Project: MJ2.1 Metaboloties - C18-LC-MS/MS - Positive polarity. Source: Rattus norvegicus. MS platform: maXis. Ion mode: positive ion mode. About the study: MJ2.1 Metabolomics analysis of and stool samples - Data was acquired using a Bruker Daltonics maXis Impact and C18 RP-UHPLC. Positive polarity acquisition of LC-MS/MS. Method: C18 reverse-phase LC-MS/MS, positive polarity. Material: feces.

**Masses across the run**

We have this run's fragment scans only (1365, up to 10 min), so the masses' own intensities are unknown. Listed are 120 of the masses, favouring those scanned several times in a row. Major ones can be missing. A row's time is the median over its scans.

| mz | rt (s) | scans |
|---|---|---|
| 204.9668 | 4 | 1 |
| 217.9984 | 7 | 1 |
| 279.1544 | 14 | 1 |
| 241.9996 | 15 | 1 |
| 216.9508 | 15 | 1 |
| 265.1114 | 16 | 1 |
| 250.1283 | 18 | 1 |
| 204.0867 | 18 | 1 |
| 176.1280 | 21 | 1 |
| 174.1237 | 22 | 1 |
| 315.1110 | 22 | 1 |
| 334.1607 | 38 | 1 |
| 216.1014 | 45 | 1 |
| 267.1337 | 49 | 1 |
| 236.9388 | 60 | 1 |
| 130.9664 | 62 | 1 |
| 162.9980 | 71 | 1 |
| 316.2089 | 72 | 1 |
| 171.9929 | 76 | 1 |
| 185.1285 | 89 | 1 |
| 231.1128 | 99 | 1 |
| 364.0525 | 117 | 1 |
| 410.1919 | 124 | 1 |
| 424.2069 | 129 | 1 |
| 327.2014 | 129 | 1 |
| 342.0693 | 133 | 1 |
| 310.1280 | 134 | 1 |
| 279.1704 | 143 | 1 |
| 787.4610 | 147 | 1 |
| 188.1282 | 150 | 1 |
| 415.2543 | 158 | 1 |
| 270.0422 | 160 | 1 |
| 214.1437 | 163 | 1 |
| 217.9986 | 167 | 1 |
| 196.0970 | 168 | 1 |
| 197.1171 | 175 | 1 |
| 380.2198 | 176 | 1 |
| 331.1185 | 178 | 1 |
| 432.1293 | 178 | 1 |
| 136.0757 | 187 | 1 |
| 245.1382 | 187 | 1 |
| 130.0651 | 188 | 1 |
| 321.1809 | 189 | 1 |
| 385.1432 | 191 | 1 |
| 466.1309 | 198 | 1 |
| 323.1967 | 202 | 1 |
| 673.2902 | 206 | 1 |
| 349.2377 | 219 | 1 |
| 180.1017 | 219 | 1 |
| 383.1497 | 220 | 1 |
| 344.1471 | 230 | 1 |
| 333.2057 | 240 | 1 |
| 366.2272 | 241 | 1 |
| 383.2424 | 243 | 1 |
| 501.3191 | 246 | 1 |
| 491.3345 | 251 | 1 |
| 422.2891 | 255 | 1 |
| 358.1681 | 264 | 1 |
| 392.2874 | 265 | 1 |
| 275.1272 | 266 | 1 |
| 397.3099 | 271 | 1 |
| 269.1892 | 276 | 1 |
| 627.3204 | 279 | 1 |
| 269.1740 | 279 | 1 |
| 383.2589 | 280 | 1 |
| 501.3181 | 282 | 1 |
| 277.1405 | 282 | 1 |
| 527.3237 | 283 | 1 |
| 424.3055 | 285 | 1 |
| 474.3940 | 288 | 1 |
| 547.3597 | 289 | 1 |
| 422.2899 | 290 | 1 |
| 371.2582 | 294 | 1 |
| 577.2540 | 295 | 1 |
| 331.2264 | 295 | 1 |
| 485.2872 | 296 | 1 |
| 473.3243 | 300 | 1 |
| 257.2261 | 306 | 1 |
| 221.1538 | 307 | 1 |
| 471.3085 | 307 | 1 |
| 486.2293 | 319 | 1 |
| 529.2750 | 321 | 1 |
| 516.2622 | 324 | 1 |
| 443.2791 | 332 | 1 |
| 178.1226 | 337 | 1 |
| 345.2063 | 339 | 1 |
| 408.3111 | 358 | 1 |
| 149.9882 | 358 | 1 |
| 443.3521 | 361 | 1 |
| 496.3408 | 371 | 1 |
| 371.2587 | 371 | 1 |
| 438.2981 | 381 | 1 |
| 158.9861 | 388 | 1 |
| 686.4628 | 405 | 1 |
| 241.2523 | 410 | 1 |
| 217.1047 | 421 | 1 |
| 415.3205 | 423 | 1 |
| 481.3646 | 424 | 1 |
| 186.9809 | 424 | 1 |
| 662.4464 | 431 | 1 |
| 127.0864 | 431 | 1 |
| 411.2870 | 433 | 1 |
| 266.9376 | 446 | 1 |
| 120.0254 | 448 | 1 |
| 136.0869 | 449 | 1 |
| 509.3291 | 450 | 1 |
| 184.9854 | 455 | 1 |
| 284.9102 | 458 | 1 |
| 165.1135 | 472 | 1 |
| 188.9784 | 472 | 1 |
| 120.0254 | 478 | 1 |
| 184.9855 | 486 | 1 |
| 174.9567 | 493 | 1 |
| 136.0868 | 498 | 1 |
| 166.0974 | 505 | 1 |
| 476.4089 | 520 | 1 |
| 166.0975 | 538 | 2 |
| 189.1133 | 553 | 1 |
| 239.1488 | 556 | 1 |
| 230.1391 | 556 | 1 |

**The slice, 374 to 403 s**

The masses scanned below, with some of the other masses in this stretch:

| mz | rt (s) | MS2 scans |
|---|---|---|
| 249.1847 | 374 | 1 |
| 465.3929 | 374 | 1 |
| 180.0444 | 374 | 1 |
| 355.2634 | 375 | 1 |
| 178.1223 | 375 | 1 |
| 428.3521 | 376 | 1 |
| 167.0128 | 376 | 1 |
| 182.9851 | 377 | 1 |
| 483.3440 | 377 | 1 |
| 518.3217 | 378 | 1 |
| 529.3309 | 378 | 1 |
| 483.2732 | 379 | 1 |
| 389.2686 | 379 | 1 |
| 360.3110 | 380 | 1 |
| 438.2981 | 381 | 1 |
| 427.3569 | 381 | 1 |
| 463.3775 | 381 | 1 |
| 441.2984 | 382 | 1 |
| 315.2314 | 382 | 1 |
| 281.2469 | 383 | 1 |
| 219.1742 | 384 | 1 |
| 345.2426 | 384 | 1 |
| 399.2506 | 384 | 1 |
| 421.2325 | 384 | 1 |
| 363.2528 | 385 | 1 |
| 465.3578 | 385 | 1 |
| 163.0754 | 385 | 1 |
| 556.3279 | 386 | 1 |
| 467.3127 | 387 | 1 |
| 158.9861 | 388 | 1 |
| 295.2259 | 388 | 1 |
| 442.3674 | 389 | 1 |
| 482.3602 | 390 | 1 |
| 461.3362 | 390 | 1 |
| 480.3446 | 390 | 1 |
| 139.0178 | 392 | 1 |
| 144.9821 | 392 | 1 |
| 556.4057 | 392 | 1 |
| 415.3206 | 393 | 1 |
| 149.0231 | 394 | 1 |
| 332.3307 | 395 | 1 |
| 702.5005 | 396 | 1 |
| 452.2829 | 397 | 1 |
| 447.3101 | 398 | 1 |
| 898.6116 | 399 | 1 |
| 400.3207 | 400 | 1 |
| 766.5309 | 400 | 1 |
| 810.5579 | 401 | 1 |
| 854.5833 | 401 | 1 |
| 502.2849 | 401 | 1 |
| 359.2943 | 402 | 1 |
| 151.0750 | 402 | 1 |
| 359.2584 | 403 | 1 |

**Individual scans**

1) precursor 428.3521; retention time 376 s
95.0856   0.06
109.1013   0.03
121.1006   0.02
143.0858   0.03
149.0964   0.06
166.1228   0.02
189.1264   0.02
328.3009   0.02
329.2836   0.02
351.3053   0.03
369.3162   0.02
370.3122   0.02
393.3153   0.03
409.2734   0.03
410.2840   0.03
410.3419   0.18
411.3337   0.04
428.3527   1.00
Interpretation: Tentative composition C28H46NO2+. (p = 0.81).
Fragment ions:
  428.3527: C28H46NO2+ (precursor)
  410.3419: C28H44NO+ loss of H2O
  393.3153: C28H41O+ loss of H2O + NH3
  370.3122: C25H40NO+ loss of C3H6O
  369.3162: C26H41O+ loss of C2H5NO
  351.3053: C26H39+ loss of C2H7NO2
  329.2836: C23H37O+ loss of C5H9NO
  328.3009: C23H38N+
  189.1264: C13H17O+
  166.1228: C10H16NO+
  149.0964: C10H13O+
  143.0858: C11H11+
  121.1006: C9H13+
  109.1013: C8H13+
  95.0856: C7H11+

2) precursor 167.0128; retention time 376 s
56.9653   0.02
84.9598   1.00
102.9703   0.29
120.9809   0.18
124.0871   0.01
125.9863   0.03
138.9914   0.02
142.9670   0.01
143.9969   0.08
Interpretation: Likely inorganic or metal-containing ion. (p = 0.80)

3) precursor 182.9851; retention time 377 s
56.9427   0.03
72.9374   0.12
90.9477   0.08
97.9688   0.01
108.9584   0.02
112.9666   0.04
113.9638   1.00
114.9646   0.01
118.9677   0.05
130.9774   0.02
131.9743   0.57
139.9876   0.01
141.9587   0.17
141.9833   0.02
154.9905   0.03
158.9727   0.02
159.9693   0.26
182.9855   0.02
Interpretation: Likely inorganic or metal-containing ion. (p = 0.80)

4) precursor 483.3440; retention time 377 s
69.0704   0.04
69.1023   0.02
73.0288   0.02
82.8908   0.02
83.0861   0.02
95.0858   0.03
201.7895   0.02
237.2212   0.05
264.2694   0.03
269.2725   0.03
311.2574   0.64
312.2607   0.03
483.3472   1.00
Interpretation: Tentative composition C29H48NaO4+. This ion alone may not settle the call. (p = 0.74).
Fragment ions:
  483.3472: C29H48NaO4+ (precursor)
  237.2212: C16H29O+
  95.0858: C7H11+
  69.0704: C5H9+

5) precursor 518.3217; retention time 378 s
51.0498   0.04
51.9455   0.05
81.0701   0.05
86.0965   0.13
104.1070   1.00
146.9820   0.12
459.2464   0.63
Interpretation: Likely the lipid LPC 16:0 (C24H50NO7P, [M+Na]+). (p = 0.73).
Fragment ions:
  459.2464: C21H41NaO7P+ loss of C3H9N
  146.9820: C2H5NaO4P+
  104.1070: C5H14NO+
  86.0965: C5H12N+
  81.0701: C6H9+

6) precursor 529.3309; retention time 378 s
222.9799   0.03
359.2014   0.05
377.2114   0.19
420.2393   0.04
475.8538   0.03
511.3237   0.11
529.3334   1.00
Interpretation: Formula only (level 4): ion C35H45O4+; adduct uncertain.
Fragment ions:
  529.3334: C35H45O4+ (precursor)
  511.3237: C35H43O3+ loss of H2O
  377.2114: C25H29O3+
  359.2014: C25H27O2+

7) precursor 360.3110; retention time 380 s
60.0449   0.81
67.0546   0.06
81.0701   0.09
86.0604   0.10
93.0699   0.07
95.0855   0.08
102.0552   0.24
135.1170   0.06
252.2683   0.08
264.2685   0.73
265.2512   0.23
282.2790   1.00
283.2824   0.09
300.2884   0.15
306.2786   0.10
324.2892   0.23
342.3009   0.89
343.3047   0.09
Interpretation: Lipid Cer 20:0;O3 (C20H41NO4, [M+H]+), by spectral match. (ceramide).
Fragment ions:
  342.3009: C20H40NO3+ loss of H2O
  324.2892: C20H38NO2+ loss of 2 H2O
  306.2786: C20H36NO+ loss of 3 H2O
  300.2884: C18H38NO2+ loss of C2H4O2
  282.2790: C18H36NO+ loss of C2H6O3
  265.2512: C18H33O+
  264.2685: C18H34N+
  252.2683: C17H34N+
  135.1170: C10H15+
  102.0552: C4H8NO2+
  95.0855: C7H11+
  93.0699: C7H9+
  86.0604: C4H8NO+
  81.0701: C6H9+
  67.0546: C5H7+
  60.0449: C2H6NO+

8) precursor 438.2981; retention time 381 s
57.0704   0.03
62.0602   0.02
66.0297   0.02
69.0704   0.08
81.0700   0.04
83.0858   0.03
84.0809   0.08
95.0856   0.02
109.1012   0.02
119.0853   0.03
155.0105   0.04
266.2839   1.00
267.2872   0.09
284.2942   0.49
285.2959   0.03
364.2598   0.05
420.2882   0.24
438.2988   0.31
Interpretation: Lipid LPE O-16:1 (C21H44NO6P, [M+H]+), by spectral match.
Fragment ions:
  438.2988: C21H45NO6P+ (precursor)
  420.2882: C21H43NO5P+ loss of H2O
  364.2598: C18H39NO4P+ loss of C3H6O2
  284.2942: C18H38NO+
  266.2839: C18H36N+
  155.0105: C3H8O5P+
  95.0856: C7H11+
  84.0809: C5H10N+
  83.0858: C6H11+
  81.0700: C6H9+

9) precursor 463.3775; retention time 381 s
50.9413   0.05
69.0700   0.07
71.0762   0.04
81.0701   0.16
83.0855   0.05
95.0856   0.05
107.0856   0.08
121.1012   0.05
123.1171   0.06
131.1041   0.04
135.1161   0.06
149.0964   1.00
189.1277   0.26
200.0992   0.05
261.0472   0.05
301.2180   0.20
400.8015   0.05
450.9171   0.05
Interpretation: Ion C29H51O4+, likely [M+H]+ of C29H50O4; structure open. (p = 0.91). Likely class: Prenol lipids.
Fragment ions:
  189.1277: C13H17O+
  149.0964: C10H13O+
  135.1161: C10H15+
  123.1171: C9H15+
  121.1012: C9H13+
  107.0856: C8H11+
  95.0856: C7H11+
  83.0855: C6H11+
  81.0701: C6H9+
  69.0700: C5H9+
Candidates for C29H50O4 [M+H]+, with the chance of each:
  CC1=C(C)C(=O)C(CCC(C)(O)CCCC(C)CCCC(C)CCCC(C)CO)=C(C)C1=O (0.06)
  Cc1c(C)c2c(c(C)c1O)CCC(C)(CCCC(C)CC(O)CC(C)CCCC(C)(C)O)O2 (0.04)
  Cc1cc(C)c2c(c1C)OC(C)(CCCC(C)CCCC(C)(O)CCC(O)C(C)(C)O)CC2 (in silico) (0.04)
  Cc1c(C)c2c(c(C)c1O)CCC(C)(CCCC(C)CCCC(C)(O)CCCC(C)(C)O)O2 (0.04)
  other (0.82)

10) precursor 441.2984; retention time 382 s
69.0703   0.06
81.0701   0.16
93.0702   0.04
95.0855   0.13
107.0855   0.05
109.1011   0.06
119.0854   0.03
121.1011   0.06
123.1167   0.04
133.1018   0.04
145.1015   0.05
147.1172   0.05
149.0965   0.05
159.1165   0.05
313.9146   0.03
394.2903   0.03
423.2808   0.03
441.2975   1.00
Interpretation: Ion formula C28H41O4+; adduct and structure open. (p = 0.94).
Fragment ions:
  441.2975: C28H41O4+ (precursor)
  159.1165: C12H15+
  149.0965: C10H13O+
  147.1172: C11H15+
  145.1015: C11H13+
  133.1018: C10H13+
  123.1167: C9H15+
  121.1011: C9H13+
  119.0854: C9H11+
  109.1011: C8H13+
  107.0855: C8H11+
  95.0855: C7H11+
  93.0702: C7H9+
  81.0701: C6H9+
  69.0703: C5H9+

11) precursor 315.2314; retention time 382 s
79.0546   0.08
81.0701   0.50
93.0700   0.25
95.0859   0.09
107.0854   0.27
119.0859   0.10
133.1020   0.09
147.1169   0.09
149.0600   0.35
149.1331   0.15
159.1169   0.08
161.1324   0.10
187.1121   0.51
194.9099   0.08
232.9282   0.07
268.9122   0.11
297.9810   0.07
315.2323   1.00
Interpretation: Ion formula C21H31O2+; adduct and structure open. (p = 0.98).
Fragment ions:
  315.2323: C21H31O2+ (precursor)
  187.1121: C13H15O+
  161.1324: C12H17+
  159.1169: C12H15+
  149.1331: C11H17+
  149.0600: C9H9O2+
  147.1169: C11H15+
  133.1020: C10H13+
  119.0859: C9H11+
  107.0854: C8H11+
  95.0859: C7H11+
  93.0700: C7H9+
  81.0701: C6H9+
  79.0546: C6H7+
Candidates for C21H30O2 [M+H]+, with the chance of each:
  CC(=O)OC1CCC2(C)C(CCC3C4=CC=CC4(C)CCC32)C1 (0.15)
  17-alpha-Pregn-5-en-20-yne-3-beta,17-beta-diol, C#CC1(O)CCC2C3CC=C4CC(O)CCC4(C)C3CCC21C (0.12)
  3,5-Cyclo-5alpha,17alpha-pregn-20-yne-6beta,17-diol, C#CC1(O)CCC2C3CC(O)C45CC4CCC5(C)C3CCC21C (0.08)
  3alpha-Hydroxytibolone, C#CC1(O)CCC2C3C(C)CC4=C(CCC(O)C4)C3CCC21C (0.08)
  C#CCC12CCC3C(CCC4CC(O)CCC43C)C1CC=C2O (0.08)
  other (0.49)

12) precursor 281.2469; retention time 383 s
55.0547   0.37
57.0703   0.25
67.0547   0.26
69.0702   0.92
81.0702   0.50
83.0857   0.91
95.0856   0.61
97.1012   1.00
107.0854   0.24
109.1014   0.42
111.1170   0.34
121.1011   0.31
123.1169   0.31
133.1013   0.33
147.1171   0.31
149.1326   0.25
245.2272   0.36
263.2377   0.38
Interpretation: Ion formula C18H33O2+; adduct and structure open. (p = 1.00).
Fragment ions:
  263.2377: C18H31O+ loss of H2O
  245.2272: C18H29+ loss of 2 H2O
  149.1326: C11H17+
  147.1171: C11H15+
  133.1013: C10H13+
  123.1169: C9H15+
  121.1011: C9H13+
  111.1170: C8H15+
  109.1014: C8H13+
  107.0854: C8H11+
  97.1012: C7H13+
  95.0856: C7H11+
  83.0857: C6H11+
  81.0702: C6H9+
  69.0702: C5H9+
  67.0547: C5H7+
  57.0703: C4H9+
  55.0547: C4H7+

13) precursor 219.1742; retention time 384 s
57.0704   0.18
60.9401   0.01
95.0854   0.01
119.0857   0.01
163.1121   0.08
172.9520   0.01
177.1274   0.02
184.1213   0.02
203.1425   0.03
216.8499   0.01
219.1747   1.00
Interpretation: Ion formula C15H23O+; adduct and structure open. (p = 1.00).
Fragment ions:
  219.1747: C15H23O+ (precursor)
  203.1425: C14H19O+ loss of CH4
  177.1274: C12H17O+ loss of C3H6
  163.1121: C11H15O+ loss of C4H8
  119.0857: C9H11+
  95.0854: C7H11+
  57.0704: C4H9+

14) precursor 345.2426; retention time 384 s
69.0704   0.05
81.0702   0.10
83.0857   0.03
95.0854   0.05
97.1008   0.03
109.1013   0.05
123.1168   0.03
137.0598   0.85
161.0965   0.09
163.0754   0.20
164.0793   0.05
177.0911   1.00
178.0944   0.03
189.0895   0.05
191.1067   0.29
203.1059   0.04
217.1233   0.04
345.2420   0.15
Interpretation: Ion formula C22H33O3+; adduct and structure open. (p = 1.00).
Fragment ions:
  345.2420: C22H33O3+ (precursor)
  217.1233: C14H17O2+
  191.1067: C12H15O2+
  177.0911: C11H13O2+
  163.0754: C10H11O2+
  161.0965: C11H13O+
  137.0598: C8H9O2+
  109.1013: C8H13+
  95.0854: C7H11+
  81.0702: C6H9+
  69.0704: C5H9+

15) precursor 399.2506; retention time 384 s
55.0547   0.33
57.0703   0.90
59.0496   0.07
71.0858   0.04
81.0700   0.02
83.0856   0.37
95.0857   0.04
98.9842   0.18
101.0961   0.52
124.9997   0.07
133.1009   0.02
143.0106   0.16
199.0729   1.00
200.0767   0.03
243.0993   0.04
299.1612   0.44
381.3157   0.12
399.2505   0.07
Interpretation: Tri(butoxyethyl)phosphate, CCCCOCCOP(=O)(OCCOCCCC)OCCOCCCC; C18H39O7P, [M+H]+. No standard was run. (p = 0.97). Likely class: Organic phosphoric acids and derivatives.
Fragment ions:
  399.2505: C18H40O7P+ (precursor)
  299.1612: C12H28O6P+ (*OP(=O)(OCCOCCCC)OCCOCCCC)
  243.0993: C8H20O6P+
  199.0729: C6H16O5P+
  143.0106: C2H8O5P+
  124.9997: C2H6O4P+
  101.0961: C6H13O+ (*CCOCCCC)
  98.9842: H4O4P+
  83.0856: C6H11+
  59.0496: C3H7O+
  57.0703: C4H9+ (*CCCC)
  55.0547: C4H7+
Candidates for C18H39O7P [M+H]+, with the chance of each:
  Tri(butoxyethyl)phosphate, CCCCOCCOP(=O)(OCCOCCCC)OCCOCCCC (0.97)
  other (0.03)

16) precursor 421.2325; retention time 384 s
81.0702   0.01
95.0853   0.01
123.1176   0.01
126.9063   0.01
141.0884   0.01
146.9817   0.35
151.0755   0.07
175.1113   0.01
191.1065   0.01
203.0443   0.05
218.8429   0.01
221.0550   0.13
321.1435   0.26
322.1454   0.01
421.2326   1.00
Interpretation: Comes out with scan 15, and together they fit one molecule, C18H39O7P, as [M+H]+ there and [M+Na]+ here. That would make the ion C18H39NaO7P+.
Fragment ions:
  421.2326: C18H39NaO7P+ (precursor)
  321.1435: C12H27NaO6P+
  221.0550: C6H15NaO5P+
  203.0443: C6H13NaO4P+
  151.0755: C9H11O2+
  146.9817: C2H5NaO4P+
Candidates for C18H39O7P [M+Na]+, with the chance of each:
  Tri(butoxyethyl)phosphate, CCCCOCCOP(=O)(OCCOCCCC)OCCOCCCC (0.17)
  other (0.83)

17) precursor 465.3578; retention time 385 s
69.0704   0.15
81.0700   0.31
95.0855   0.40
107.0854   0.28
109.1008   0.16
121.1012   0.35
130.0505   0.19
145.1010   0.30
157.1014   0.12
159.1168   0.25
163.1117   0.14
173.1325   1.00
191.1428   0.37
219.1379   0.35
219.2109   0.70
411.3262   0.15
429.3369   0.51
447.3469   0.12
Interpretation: Ion formula C28H49O5+; adduct and structure open. (p = 0.99).
Fragment ions:
  447.3469: C28H47O4+ loss of H2O
  429.3369: C28H45O3+ loss of 2 H2O
  411.3262: C28H43O2+ loss of 3 H2O
  219.2109: C16H27+
  219.1379: C14H19O2+
  191.1428: C13H19O+
  173.1325: C13H17+
  163.1117: C11H15O+
  159.1168: C12H15+
  157.1014: C12H13+
  145.1010: C11H13+
  121.1012: C9H13+
  109.1008: C8H13+
  107.0854: C8H11+
  95.0855: C7H11+
  81.0700: C6H9+
  69.0704: C5H9+

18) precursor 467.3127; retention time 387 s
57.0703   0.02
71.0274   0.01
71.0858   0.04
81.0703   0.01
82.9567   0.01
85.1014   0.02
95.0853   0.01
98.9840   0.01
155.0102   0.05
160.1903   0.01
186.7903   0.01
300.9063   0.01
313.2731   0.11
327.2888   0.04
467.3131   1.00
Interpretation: Ion formula C28H44NaO4+; adduct and structure open. This ion alone may not settle the call. (p = 0.93).
Fragment ions:
  467.3131: C28H44NaO4+ (precursor)
  327.2888: C20H39O3+
  313.2731: C19H37O3+
  95.0853: C7H11+
  85.1014: C6H13+
  81.0703: C6H9+
  71.0858: C5H11+
  57.0703: C4H9+

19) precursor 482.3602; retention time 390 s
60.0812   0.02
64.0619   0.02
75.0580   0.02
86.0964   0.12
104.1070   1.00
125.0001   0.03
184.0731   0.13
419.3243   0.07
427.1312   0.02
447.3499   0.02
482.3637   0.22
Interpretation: Lipid LPC O-16:0 (C24H52NO6P, [M+H]+), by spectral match. Class: ether lysophosphatidylcholine.
Fragment ions:
  482.3637: C24H53NO6P+ (precursor)
  184.0731: C5H15NO4P+
  125.0001: C2H6O4P+
  104.1070: C5H14NO+
  86.0964: C5H12N+
  60.0812: C3H10N+

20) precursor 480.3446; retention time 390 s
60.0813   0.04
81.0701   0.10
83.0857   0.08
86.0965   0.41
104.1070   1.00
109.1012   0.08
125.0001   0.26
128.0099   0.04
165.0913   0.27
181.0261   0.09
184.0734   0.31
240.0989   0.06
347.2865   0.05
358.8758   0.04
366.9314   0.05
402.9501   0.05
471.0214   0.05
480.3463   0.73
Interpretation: Ion C24H51NO6P+, likely [M+H]+ of C24H50NO6P; structure open. (p = 0.94). Likely class: Glycerophospholipids.
Fragment ions:
  480.3463: C24H51NO6P+ (precursor)
  240.0989: C8H19NO5P+
  184.0734: C5H15NO4P+
  181.0261: C5H10O5P+
  165.0913: C10H13O2+
  128.0099: CH7NO4P+
  125.0001: C2H6O4P+
  109.1012: C8H13+
  104.1070: C5H14NO+
  86.0965: C5H12N+
  83.0857: C6H11+
  81.0701: C6H9+
  60.0813: C3H10N+

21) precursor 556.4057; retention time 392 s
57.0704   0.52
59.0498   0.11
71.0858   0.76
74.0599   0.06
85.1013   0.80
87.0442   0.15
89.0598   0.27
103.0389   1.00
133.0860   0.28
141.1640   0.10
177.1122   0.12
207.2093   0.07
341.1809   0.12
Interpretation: Ion C27H58NO10+, likely [M+NH4]+ of C27H54O10; structure open. (p = 0.97).
Fragment ions:
  341.1809: C14H29O9+
  177.1122: C8H17O4+
  141.1640: C10H21+
  133.0860: C6H13O3+
  103.0389: C4H7O3+
  89.0598: C4H9O2+
  87.0442: C4H7O2+
  85.1013: C6H13+
  71.0858: C5H11+
  59.0498: C3H7O+
  57.0704: C4H9+

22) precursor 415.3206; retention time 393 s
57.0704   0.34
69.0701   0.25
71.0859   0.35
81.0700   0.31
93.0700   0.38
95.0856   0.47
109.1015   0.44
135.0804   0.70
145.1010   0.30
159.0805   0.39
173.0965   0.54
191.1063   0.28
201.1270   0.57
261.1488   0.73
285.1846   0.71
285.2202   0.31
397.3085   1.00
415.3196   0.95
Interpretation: Ion formula C27H43O3+; adduct and structure open. (p = 0.99). Likely class: Steroids and steroid derivatives.
Fragment ions:
  415.3196: C27H43O3+ (precursor)
  397.3085: C27H41O2+ loss of H2O
  285.2202: C20H29O+
  285.1846: C19H25O2+
  261.1488: C16H21O3+
  201.1270: C14H17O+
  191.1063: C12H15O2+
  173.0965: C12H13O+
  159.0805: C11H11O+
  145.1010: C11H13+
  135.0804: C9H11O+
  109.1015: C8H13+
  95.0856: C7H11+
  93.0700: C7H9+
  81.0700: C6H9+
  71.0859: C5H11+
  69.0701: C5H9+
  57.0704: C4H9+

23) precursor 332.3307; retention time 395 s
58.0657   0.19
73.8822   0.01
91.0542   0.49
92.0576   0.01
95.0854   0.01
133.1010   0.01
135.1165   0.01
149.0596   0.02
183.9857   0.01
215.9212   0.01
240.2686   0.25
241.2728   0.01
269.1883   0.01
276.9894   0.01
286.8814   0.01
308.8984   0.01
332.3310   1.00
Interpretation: [M]+ of C23H42N: Benzyl-dimethyl-tetradecylammonium, CCCCCCCCCCCCCC[N+](C)(C)Cc1ccccc1, or an isomer much like it. (p = 0.96). Likely class: Benzene and substituted derivatives.
Fragment ions:
  332.3310: C23H42N+ (precursor)
  240.2686: C16H34N+ loss of C7H8
  91.0542: C7H7+
  58.0657: C3H8N+

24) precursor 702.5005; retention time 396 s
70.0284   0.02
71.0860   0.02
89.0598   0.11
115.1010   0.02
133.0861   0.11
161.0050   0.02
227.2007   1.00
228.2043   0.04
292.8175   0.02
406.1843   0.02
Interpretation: [M+NH4]+ of C34H68O13; probably CCCCCCCCCCCC(=O)OCCOCCOCCOCCOCCOCCOCCOCCOCCOCCOCCO or a near isomer. (p = 0.75).
Fragment ions:
  227.2007: C14H27O2+
  133.0861: C6H13O3+
  89.0598: C4H9O2+

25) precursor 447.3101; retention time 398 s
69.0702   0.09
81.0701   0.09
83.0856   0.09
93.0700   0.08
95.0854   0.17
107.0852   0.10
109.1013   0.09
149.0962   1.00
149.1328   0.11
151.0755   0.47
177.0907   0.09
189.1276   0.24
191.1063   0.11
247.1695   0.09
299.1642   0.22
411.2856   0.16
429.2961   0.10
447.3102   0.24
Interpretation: Tentative composition C27H43O5+. (p = 0.74).
Fragment ions:
  447.3102: C27H43O5+ (precursor)
  247.1695: C16H23O2+
  191.1063: C12H15O2+
  189.1276: C13H17O+
  177.0907: C11H13O2+
  151.0755: C9H11O2+
  149.1328: C11H17+
  149.0962: C10H13O+
  109.1013: C8H13+
  107.0852: C8H11+
  95.0854: C7H11+
  93.0700: C7H9+
  83.0856: C6H11+
  81.0701: C6H9+
  69.0702: C5H9+

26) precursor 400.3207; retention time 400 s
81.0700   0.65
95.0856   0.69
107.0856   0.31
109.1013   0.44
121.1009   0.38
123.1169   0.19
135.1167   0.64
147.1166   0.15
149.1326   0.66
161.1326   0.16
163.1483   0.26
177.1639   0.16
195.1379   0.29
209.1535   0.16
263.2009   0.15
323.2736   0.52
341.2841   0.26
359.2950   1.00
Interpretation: Ion formula C26H42NO2+; adduct and structure open. (p = 0.97). Likely class: Steroids and steroid derivatives.
Fragment ions:
  359.2950: C24H39O2+ loss of C2H3N
  341.2841: C24H37O+ loss of C2H5NO
  323.2736: C24H35+ loss of C2H7NO2
  263.2009: C17H27O2+
  209.1535: C13H21O2+
  195.1379: C12H19O2+
  177.1639: C13H21+
  163.1483: C12H19+
  161.1326: C12H17+
  149.1326: C11H17+
  147.1166: C11H15+
  135.1167: C10H15+
  123.1169: C9H15+
  121.1009: C9H13+
  109.1013: C8H13+
  107.0856: C8H11+
  95.0856: C7H11+
  81.0700: C6H9+

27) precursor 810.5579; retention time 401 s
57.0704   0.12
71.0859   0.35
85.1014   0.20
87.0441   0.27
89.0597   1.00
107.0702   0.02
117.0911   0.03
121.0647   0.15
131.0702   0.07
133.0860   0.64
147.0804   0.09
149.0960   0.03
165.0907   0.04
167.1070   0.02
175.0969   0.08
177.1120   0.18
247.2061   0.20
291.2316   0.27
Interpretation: Ion C41H80NO14+, likely [M+NH4]+ of C41H76O14; structure open. (p = 0.93). Likely class: Phenol ethers.
Fragment ions:
  291.2316: C19H31O2+
  247.2061: C17H27O+
  177.1120: C8H17O4+
  175.0969: C8H15O4+
  147.0804: C10H11O+
  133.0860: C6H13O3+
  131.0702: C6H11O3+
  121.0647: C8H9O+
  89.0597: C4H9O2+
  87.0441: C4H7O2+
  85.1014: C6H13+
  71.0859: C5H11+
  57.0704: C4H9+
Candidates for C41H76O14 [M+NH4]+, with the chance of each:
  CCCCCCCCCc1ccc(OCCOCCOCCOCCOCCOCCOCCOCCOCCOCCOCCOCCOCCO)cc1 (0.46)
  CCCCCCC(C)(C)c1ccc(OCCOCCOCCOCCOCCOCCOCCOCCOCCOCCOCCOCCOCCO)cc1 (0.07)
  CCC(C)CCC(CC)c1ccc(OCCOCCOCCOCCOCCOCCOCCOCCOCCOCCOCCOCCOCCO)cc1 (0.05)
  CCCCCC(C)(CC)c1ccc(OCCOCCOCCOCCOCCOCCOCCOCCOCCOCCOCCOCCOCCO)cc1 (0.04)
  other (0.38)

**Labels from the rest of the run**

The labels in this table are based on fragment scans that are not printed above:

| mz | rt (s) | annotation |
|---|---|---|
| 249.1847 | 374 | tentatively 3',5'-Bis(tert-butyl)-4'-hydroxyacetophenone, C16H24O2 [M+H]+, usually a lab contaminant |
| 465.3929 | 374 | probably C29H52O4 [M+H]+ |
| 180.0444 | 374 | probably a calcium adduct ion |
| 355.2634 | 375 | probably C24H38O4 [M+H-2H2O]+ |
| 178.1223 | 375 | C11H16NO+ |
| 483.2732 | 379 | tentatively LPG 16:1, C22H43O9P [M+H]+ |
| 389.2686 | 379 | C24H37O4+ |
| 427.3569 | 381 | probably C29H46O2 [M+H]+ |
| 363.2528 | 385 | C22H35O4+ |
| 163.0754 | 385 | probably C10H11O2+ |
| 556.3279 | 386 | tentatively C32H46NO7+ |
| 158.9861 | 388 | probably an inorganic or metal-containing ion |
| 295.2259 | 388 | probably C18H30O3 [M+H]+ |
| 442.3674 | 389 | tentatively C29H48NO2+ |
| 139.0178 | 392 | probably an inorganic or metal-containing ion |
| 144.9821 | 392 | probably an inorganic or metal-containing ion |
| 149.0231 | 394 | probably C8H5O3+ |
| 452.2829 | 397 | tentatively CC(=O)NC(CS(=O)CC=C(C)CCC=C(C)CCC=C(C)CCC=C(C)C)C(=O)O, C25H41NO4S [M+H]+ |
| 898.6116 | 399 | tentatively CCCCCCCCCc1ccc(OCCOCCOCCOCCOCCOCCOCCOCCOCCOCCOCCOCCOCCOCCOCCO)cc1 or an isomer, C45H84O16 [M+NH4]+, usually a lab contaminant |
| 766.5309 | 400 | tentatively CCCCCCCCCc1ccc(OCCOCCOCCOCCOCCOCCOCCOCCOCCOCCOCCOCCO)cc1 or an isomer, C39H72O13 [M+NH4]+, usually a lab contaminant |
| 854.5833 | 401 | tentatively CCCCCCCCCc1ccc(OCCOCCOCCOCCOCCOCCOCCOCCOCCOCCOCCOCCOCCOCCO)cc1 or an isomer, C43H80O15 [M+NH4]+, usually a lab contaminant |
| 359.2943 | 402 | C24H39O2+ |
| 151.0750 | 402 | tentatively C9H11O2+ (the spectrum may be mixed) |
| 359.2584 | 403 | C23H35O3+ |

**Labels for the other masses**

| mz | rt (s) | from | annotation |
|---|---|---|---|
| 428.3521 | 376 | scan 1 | tentatively C28H46NO2+ |
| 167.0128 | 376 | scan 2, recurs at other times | probably an inorganic or metal-containing ion (perhaps background, or a peak's tail) |
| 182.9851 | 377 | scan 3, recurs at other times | probably an inorganic or metal-containing ion (perhaps background, or a peak's tail) |
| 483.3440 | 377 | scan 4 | tentatively C29H48NaO4+ |
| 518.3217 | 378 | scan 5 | likely LPC 16:0, C24H50NO7P [M+Na]+ |
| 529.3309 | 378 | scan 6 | C35H45O4+ |
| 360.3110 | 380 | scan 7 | putatively Cer 20:0;O3, C20H41NO4 [M+H]+ |
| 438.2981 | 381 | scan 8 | putatively LPE O-16:1, C21H44NO6P [M+H]+ |
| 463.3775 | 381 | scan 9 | probably C29H50O4 [M+H]+ |
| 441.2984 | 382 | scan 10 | C28H41O4+ |
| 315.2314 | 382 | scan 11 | C21H31O2+ |
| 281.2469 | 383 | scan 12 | C18H33O2+ |
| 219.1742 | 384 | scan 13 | C15H23O+ |
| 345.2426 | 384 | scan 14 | C22H33O3+ |
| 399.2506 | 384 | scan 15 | Tri(butoxyethyl)phosphate, C18H39O7P [M+H]+, usually a lab contaminant |
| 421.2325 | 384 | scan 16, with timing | probably [M+Na]+ of the molecule that gives 399.2506 (Tri(butoxyethyl)phosphate), usually a lab contaminant |
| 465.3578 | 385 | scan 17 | C28H49O5+ |
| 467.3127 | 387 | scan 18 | probably C28H44NaO4+ |
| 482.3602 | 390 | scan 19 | putatively LPC O-16:0, C24H52NO6P [M+H]+ |
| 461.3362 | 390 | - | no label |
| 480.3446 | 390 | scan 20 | probably C24H50NO6P [M+H]+ |
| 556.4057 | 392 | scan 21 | probably C27H54O10 [M+NH4]+ |
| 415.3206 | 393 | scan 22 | C27H43O3+ |
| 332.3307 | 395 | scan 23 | Benzyl-dimethyl-tetradecylammonium or an isomer, C23H42N [M]+, usually a lab contaminant |
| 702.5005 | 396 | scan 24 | likely CCCCCCCCCCCC(=O)OCCOCCOCCOCCOCCOCCOCCOCCOCCOCCOCCO or an isomer, C34H68O13 [M+NH4]+, usually a lab contaminant |
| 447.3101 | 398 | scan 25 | tentatively C27H43O5+ |
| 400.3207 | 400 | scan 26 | C26H42NO2+ |
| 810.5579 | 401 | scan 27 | probably C41H76O14 [M+NH4]+ |
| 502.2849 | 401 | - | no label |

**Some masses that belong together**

- At 384 s, 2 masses probably come from one molecule, Tri(butoxyethyl)phosphate (C18H39O7P), usually a lab contaminant: 399.2506 [M+H]+ and 421.2325 [M+Na]+.